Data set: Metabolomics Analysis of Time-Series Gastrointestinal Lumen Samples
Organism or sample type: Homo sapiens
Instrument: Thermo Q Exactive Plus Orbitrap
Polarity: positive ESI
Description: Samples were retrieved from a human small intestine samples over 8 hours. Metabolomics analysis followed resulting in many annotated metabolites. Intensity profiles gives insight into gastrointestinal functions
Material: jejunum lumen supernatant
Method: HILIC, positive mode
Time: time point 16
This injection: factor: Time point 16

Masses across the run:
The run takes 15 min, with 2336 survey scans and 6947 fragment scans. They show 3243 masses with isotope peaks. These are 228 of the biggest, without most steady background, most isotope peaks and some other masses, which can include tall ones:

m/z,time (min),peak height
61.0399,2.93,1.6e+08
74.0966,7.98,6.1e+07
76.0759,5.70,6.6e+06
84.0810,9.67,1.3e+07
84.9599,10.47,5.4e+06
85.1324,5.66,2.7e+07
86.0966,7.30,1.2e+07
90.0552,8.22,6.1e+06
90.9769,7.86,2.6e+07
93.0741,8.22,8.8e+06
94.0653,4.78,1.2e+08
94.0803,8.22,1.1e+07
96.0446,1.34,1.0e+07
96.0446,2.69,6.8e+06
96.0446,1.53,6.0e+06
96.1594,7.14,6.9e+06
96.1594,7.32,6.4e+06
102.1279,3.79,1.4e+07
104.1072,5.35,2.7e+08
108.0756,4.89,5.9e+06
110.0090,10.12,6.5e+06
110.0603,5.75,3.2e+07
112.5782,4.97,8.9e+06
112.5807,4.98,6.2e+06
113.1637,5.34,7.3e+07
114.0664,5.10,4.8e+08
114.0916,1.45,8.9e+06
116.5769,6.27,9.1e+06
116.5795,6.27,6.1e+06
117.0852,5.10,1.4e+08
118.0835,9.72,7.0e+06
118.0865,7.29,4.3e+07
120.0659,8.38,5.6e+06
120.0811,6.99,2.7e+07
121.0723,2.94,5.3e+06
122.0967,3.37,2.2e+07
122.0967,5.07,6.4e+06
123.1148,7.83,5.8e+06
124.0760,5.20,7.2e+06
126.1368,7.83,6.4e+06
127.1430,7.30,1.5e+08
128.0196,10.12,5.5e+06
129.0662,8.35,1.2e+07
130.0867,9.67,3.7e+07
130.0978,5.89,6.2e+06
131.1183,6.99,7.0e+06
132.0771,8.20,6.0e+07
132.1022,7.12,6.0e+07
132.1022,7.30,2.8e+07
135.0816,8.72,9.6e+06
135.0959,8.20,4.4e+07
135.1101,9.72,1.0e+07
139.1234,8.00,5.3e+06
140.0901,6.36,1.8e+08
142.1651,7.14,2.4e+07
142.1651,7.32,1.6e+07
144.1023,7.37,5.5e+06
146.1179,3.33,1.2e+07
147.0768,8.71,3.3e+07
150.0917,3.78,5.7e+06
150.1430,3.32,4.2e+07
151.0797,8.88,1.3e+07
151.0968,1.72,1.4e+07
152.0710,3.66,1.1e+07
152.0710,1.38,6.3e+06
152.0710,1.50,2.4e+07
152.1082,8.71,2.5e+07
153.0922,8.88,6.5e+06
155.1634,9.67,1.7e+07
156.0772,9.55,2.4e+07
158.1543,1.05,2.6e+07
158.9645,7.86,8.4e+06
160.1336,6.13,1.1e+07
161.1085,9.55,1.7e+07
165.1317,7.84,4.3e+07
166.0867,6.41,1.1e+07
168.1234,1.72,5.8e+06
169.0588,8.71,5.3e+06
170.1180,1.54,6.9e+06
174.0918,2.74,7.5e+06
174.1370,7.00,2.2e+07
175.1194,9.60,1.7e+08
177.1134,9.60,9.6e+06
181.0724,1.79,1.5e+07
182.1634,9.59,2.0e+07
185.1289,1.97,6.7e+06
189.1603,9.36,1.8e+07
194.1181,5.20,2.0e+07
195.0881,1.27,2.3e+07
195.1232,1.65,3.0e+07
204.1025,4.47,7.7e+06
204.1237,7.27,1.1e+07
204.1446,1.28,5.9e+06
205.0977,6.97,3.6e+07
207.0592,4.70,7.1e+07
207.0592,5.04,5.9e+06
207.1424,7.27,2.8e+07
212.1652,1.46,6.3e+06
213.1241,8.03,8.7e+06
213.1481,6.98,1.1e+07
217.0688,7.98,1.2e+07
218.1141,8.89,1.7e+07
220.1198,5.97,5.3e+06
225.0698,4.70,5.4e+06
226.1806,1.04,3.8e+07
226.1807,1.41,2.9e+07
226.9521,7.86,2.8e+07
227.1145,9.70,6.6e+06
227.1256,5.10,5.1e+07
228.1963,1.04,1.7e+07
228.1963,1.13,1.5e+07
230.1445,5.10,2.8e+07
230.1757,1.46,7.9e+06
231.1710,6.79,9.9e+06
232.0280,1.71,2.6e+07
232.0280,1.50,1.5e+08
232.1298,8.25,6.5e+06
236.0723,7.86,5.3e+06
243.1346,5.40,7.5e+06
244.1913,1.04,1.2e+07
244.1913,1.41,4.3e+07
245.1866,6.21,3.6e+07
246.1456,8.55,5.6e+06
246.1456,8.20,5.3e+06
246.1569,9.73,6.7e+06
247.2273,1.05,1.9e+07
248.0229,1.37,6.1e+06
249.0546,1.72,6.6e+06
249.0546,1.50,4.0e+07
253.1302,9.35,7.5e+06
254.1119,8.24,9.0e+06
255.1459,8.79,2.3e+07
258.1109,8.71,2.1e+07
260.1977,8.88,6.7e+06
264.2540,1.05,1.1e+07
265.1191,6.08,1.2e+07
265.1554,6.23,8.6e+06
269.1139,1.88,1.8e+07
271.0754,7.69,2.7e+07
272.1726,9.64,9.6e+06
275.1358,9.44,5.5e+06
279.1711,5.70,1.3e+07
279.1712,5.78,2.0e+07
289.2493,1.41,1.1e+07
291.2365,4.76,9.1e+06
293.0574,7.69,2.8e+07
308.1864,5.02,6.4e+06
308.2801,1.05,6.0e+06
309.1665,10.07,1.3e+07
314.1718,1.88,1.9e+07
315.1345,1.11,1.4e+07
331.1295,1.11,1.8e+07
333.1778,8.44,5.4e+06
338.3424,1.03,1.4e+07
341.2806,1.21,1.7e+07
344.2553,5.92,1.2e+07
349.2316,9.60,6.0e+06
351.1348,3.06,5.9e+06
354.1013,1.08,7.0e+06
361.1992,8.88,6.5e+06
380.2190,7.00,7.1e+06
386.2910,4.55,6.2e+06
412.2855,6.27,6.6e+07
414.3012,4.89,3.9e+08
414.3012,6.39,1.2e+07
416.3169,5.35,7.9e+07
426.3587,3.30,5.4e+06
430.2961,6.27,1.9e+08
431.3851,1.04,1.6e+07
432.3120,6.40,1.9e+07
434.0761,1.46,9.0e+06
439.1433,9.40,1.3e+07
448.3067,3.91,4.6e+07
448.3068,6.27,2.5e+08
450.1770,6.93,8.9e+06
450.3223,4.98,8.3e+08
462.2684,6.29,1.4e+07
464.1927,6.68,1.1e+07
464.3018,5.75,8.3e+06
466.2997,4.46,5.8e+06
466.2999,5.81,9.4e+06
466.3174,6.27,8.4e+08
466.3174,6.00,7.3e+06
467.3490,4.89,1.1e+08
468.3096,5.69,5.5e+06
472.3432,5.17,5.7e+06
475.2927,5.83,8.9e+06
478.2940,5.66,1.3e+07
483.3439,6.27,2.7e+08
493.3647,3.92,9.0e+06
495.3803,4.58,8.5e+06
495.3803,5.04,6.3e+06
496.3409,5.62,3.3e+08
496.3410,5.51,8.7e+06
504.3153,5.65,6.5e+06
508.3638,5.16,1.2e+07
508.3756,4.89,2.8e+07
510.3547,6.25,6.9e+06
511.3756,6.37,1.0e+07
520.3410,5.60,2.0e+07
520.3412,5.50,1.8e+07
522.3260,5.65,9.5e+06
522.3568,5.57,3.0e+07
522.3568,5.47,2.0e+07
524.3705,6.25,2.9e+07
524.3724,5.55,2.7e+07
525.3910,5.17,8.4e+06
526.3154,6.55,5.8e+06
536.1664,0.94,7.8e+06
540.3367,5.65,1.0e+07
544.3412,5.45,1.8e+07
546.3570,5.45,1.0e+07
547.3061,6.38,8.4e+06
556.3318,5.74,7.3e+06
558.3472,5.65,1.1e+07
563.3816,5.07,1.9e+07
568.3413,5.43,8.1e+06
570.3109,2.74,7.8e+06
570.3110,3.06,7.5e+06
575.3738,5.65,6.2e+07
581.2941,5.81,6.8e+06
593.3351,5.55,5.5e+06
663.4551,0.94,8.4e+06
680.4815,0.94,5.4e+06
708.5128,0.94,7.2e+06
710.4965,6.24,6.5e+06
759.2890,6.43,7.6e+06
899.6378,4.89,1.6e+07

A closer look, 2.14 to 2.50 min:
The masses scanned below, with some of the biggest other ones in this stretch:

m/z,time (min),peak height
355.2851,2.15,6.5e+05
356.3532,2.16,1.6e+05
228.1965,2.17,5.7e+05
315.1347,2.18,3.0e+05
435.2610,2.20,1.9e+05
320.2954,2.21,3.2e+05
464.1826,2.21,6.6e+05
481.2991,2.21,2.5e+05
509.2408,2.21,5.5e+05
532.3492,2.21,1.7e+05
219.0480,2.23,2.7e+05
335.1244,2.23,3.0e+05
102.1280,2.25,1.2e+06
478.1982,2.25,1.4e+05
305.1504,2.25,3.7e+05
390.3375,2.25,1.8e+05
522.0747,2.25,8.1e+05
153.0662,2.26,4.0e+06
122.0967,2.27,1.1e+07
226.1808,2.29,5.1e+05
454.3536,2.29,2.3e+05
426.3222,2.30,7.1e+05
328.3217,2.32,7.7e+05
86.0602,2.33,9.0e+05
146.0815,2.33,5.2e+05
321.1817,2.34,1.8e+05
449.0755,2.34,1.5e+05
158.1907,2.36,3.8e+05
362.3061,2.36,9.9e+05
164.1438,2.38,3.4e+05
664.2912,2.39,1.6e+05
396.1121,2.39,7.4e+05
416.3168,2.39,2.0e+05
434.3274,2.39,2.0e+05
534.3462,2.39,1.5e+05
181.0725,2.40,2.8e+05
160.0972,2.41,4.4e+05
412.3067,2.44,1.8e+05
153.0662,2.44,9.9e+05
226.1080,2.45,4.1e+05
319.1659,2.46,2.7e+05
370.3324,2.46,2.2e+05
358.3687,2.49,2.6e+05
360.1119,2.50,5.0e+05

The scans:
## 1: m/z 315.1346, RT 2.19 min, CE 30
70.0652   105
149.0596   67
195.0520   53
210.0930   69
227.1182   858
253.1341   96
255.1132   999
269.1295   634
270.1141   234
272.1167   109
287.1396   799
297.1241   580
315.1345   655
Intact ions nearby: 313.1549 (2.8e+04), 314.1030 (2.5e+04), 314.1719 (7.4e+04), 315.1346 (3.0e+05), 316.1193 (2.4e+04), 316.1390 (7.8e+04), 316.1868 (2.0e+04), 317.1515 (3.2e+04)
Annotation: Assigned ions: 255.1132 C15H15N2O2+, 227.1182 C14H15N2O+. C17H19N2O4+; most likely C17H18N2O4 as [M+H]+. No structure assigned.

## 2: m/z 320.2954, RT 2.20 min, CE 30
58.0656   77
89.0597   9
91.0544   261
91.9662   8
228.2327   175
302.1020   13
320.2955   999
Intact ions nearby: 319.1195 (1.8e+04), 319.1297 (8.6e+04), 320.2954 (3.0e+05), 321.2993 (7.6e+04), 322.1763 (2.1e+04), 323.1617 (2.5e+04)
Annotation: Assigned ions: 228.2327 C14H30NO+, 91.0544 C7H7+, 58.0656 C3H8N+. C21H38NO+; most likely C21H38NO as [M]+. No structure assigned.
Candidates for C21H38NO [M]+, with the chance of each: benzyl-(12-hydroxydodecyl)-dimethylazanium, C[N+](C)(CCCCCCCCCCCCO)Cc1ccccc1 0.48 | benzyl-(2-hydroxydodecyl)-dimethylazanium, CCCCCCCCCCC(O)C[N+](C)(C)Cc1ccccc1 0.12 | benzyl-(11-hydroxydodecyl)-dimethylazanium, CC(O)CCCCCCCCCC[N+](C)(C)Cc1ccccc1 0.10 | other 0.30

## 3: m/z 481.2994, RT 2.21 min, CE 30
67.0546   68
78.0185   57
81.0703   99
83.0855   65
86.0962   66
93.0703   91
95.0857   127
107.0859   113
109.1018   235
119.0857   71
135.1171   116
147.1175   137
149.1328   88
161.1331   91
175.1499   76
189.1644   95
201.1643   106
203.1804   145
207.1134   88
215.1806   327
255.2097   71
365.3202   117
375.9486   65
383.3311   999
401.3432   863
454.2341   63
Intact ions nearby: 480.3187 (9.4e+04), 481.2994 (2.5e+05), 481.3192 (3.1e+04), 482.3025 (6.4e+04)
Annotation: Mass differences fit SO3 to 401.3432. Fragments: 401.3432 C27H45O2+, 383.3311 C27H43O+, 215.1806 C16H23+, 203.1804 C15H23+, 147.1175 C11H15+, 109.1018 C8H13+. Tentative composition C27H45O5S+.

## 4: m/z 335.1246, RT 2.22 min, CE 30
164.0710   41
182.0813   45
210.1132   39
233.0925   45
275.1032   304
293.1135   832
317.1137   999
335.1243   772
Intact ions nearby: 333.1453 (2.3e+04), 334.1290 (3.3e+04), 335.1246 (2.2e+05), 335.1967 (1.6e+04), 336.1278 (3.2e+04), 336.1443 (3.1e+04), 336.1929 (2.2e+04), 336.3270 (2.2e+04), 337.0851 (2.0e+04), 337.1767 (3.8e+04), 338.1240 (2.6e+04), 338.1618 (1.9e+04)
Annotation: Fragment formulas: 317.1137 C16H17N2O5+, 293.1135 C14H17N2O5+, 275.1032 C14H15N2O4+, 233.0925 C12H13N2O3+, 182.0813 C9H12NO3+, 164.0710 C9H10NO2+. Composition C16H19N2O6+; not identified further.

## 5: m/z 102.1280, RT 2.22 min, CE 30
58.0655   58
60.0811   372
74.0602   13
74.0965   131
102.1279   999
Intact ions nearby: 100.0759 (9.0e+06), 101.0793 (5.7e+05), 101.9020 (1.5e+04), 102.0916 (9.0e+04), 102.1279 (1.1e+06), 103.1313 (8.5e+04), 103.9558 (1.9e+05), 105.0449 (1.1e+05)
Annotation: Fragments: 74.0965 C4H12N+, 60.0811 C3H10N+, 58.0655 C3H8N+. Composition C6H16N+; not identified further. Class: Organonitrogen compounds.

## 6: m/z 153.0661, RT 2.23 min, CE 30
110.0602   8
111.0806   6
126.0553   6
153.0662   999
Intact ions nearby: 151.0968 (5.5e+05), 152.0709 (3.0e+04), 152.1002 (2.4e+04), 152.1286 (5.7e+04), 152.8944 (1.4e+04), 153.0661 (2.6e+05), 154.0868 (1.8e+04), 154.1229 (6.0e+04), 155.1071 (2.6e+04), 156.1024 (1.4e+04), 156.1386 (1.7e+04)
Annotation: Peaks explained: 126.0553 C6H8NO2+, 110.0602 C6H8NO+. C7H9N2O2+; most likely C7H8N2O2 as [M+H]+. No structure assigned.

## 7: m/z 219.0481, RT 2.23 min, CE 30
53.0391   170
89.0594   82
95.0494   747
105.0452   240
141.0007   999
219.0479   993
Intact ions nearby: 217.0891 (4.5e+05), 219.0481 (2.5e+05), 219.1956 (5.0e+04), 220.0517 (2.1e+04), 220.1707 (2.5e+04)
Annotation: Assigned product ions: 141.0007 C6H5O2S+, 95.0494 C6H7O+, 53.0391 C4H5+. C12H11O2S+; most likely C12H10O2S as [M+H]+. No structure assigned.
Candidates for C12H10O2S [M+H]+, with the chance of each: Diphenylsulfone, O=S(=O)(c1ccccc1)c1ccccc1 0.45 | other 0.55

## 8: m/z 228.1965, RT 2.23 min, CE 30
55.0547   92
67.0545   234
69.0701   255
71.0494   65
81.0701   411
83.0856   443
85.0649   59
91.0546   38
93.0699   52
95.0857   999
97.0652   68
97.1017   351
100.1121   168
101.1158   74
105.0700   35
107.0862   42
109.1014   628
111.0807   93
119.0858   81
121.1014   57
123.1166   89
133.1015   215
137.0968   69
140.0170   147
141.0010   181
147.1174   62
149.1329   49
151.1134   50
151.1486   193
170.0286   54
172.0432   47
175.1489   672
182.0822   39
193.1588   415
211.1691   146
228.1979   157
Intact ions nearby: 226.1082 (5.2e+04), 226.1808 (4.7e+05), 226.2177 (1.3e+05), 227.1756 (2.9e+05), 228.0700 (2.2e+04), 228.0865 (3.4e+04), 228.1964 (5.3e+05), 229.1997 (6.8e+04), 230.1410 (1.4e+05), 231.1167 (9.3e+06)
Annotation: Assigned product ions: 175.1489 C13H19+, 109.1014 C8H13+, 95.0857 C7H11+, 83.0856 C6H11+. Composition C13H26NO2+; not identified further.

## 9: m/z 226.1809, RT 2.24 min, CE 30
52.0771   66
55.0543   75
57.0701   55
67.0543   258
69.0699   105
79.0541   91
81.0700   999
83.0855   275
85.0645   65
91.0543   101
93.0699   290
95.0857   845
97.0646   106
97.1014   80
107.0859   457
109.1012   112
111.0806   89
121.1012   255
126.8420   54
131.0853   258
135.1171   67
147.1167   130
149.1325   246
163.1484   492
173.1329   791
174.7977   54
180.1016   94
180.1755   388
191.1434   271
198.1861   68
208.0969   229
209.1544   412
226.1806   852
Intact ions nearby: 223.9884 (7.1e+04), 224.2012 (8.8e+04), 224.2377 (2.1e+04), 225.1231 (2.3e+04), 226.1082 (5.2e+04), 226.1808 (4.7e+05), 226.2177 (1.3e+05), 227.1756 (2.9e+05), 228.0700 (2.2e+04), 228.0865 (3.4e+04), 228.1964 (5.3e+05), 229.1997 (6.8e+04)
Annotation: Peaks explained: 209.1544 C13H21O2+, 173.1329 C13H17+, 163.1484 C12H19+, 107.0859 C8H11+, 95.0857 C7H11+, 81.0700 C6H9+. Composition C13H24NO2+; not identified further.

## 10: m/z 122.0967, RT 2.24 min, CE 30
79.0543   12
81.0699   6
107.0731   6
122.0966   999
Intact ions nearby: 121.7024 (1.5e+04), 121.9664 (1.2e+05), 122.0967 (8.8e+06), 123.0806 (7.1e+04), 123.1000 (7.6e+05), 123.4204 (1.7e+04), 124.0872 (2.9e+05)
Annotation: Assigned product ions: 81.0699 C6H9+, 79.0543 C6H7+. Composition C8H12N+; not identified further.

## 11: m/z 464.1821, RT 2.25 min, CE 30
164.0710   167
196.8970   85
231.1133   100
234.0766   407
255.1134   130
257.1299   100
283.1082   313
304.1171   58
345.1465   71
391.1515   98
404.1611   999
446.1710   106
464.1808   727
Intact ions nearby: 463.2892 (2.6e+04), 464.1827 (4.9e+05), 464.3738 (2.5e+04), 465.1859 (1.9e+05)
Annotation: Assigned ions: 404.1611 C23H22N3O4+, 283.1082 C16H15N2O3+, 234.0766 C12H12NO4+. C25H26N3O6+; most likely C25H25N3O6 as [M+H]+. No structure assigned.

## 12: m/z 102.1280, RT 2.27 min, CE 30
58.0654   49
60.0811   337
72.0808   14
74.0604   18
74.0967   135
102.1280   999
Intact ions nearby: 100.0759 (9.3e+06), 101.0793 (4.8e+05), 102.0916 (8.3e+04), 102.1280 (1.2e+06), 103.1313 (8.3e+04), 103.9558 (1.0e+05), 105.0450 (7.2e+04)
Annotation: Fragments: 74.0967 C4H12N+, 60.0811 C3H10N+. Composition C6H16N+; not identified further.

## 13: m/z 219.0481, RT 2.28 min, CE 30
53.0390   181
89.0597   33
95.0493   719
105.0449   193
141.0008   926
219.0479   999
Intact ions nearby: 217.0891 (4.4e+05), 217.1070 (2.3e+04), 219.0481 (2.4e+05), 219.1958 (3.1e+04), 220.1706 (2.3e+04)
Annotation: Composition C12H11O2S+; not identified further.

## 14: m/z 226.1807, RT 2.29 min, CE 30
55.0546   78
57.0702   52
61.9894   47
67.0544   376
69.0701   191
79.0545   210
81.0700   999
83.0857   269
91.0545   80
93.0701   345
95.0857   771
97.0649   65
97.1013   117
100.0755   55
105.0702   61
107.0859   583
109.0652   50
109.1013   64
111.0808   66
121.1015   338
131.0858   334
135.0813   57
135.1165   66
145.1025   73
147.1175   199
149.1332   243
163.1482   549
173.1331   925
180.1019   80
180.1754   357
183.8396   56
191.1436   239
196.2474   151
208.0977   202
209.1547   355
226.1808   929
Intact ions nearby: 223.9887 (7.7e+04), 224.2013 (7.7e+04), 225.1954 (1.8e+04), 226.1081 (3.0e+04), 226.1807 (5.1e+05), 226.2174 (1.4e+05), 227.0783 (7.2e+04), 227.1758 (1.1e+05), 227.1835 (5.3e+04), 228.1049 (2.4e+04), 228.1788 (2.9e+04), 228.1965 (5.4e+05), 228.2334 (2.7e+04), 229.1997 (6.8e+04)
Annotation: Fragments: 173.1331 C13H17+, 95.0857 C7H11+, 81.0700 C6H9+. Composition C13H24NO2+; not identified further.

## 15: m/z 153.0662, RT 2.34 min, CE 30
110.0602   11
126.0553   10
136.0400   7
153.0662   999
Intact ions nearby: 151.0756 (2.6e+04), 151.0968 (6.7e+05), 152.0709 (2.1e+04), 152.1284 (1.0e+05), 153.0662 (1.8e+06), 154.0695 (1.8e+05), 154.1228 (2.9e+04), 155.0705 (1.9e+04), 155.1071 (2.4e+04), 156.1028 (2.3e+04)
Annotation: Fragment formulas: 136.0400 C7H6NO2+, 126.0553 C6H8NO2+, 110.0602 C6H8NO+. C7H9N2O2+; most likely C7H8N2O2 as [M+H]+. No structure assigned. Class: Pyridines and derivatives.
Candidates, with the chance of each: N1-Methyl-2-pyridone-5-carboxamide, Cn1cc(C(N)=O)ccc1=O as [M+H]+ 0.48 | 5-hydroxy-1-methylpyridin-1-ium-3-carboxamide, C[n+]1cc(O)cc(C(N)=O)c1 as [M]+ 0.05 | other 0.47

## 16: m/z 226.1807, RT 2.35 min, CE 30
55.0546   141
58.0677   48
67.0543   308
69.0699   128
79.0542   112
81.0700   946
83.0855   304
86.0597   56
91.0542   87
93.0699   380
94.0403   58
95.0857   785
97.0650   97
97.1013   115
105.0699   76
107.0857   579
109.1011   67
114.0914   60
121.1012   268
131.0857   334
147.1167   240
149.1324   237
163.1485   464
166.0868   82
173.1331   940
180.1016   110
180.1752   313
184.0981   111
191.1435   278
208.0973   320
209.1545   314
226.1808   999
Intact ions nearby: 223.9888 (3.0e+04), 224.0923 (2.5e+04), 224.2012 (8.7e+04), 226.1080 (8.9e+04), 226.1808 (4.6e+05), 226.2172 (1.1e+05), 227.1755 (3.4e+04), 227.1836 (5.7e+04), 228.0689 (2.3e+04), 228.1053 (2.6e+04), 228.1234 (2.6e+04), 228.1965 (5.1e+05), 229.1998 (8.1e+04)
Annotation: Peaks explained: 173.1331 C13H17+, 163.1485 C12H19+, 107.0857 C8H11+, 95.0857 C7H11+, 93.0699 C7H9+, 81.0700 C6H9+. Composition C13H24NO2+; not identified further.

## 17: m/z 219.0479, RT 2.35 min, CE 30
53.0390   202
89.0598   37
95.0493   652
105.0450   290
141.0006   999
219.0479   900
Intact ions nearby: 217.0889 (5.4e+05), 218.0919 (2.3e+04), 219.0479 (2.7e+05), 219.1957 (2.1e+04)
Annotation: Fragment formulas: 141.0006 C6H5O2S+, 95.0493 C6H7O+. C12H11O2S+; most likely C12H10O2S as [M+H]+. No structure assigned.
Candidates for C12H10O2S [M+H]+, with the chance of each: Diphenylsulfone, O=S(=O)(c1ccccc1)c1ccccc1 0.45 | other 0.55

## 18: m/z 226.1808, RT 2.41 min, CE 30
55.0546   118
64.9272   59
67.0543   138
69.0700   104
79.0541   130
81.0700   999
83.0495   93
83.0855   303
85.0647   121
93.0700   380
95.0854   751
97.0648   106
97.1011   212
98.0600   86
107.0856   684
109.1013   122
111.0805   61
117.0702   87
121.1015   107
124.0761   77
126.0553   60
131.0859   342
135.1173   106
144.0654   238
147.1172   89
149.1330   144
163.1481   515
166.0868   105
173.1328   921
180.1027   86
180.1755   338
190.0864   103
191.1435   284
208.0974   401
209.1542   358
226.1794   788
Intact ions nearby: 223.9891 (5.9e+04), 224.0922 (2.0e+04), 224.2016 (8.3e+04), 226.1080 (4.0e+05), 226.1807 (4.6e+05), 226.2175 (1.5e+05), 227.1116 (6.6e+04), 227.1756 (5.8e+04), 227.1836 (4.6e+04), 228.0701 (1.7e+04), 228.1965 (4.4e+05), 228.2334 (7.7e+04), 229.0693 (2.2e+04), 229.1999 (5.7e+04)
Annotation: Fragments: 173.1328 C13H17+, 95.0854 C7H11+, 81.0700 C6H9+. Composition C13H24NO2+; not identified further.

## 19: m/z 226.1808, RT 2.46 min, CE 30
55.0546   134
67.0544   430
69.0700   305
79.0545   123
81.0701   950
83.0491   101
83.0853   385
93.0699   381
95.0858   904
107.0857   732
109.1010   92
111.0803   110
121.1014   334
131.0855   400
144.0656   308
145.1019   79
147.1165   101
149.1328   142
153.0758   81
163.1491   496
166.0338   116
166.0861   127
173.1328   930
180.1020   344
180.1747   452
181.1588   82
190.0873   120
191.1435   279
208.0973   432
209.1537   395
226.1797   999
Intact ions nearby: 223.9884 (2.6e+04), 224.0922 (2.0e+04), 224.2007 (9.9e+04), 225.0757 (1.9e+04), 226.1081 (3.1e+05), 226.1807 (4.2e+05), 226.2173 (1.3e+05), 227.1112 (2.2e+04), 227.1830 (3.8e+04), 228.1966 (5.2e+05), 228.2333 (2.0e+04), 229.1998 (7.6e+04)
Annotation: Assigned product ions: 173.1328 C13H17+, 81.0701 C6H9+. Composition C13H24NO2+; not identified further.

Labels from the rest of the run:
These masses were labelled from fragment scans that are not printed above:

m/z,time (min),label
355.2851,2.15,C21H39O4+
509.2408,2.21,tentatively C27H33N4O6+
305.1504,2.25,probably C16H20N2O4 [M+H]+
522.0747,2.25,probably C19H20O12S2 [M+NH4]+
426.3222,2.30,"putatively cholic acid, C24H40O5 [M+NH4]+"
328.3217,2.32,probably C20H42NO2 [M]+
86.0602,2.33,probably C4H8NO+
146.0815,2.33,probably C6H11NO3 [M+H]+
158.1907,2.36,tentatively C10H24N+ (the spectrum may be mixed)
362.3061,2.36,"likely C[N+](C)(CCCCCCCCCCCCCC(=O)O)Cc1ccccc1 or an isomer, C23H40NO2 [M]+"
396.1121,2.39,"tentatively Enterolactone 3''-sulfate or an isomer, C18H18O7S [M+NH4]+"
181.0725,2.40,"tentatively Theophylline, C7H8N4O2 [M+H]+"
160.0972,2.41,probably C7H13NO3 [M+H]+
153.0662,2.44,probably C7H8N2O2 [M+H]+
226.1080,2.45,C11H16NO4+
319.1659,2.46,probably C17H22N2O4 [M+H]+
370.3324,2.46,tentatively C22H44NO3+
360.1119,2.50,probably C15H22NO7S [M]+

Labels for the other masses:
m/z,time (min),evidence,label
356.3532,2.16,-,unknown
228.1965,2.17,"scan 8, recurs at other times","C13H26NO2+ (perhaps background, or a peak's tail)"
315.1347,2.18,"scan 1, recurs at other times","probably C17H18N2O4 [M+H]+ (perhaps background, or a peak's tail)"
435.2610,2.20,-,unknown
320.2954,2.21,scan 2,probably C21H38NO [M]+
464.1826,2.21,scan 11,probably C25H25N3O6 [M+H]+
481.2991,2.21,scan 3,tentatively C27H45O5S+
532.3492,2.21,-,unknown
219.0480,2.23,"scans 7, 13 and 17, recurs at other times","probably C12H10O2S [M+H]+ (perhaps background, or a peak's tail)"
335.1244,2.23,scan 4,C16H19N2O6+
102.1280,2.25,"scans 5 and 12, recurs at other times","C6H16N+ (perhaps background, or a peak's tail)"
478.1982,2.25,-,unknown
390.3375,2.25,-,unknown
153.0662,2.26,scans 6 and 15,probably C7H8N2O2 [M+H]+
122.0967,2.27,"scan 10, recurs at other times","C8H12N+ (perhaps background, or a peak's tail)"
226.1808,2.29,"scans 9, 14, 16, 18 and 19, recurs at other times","C13H24NO2+ (perhaps background, or a peak's tail)"
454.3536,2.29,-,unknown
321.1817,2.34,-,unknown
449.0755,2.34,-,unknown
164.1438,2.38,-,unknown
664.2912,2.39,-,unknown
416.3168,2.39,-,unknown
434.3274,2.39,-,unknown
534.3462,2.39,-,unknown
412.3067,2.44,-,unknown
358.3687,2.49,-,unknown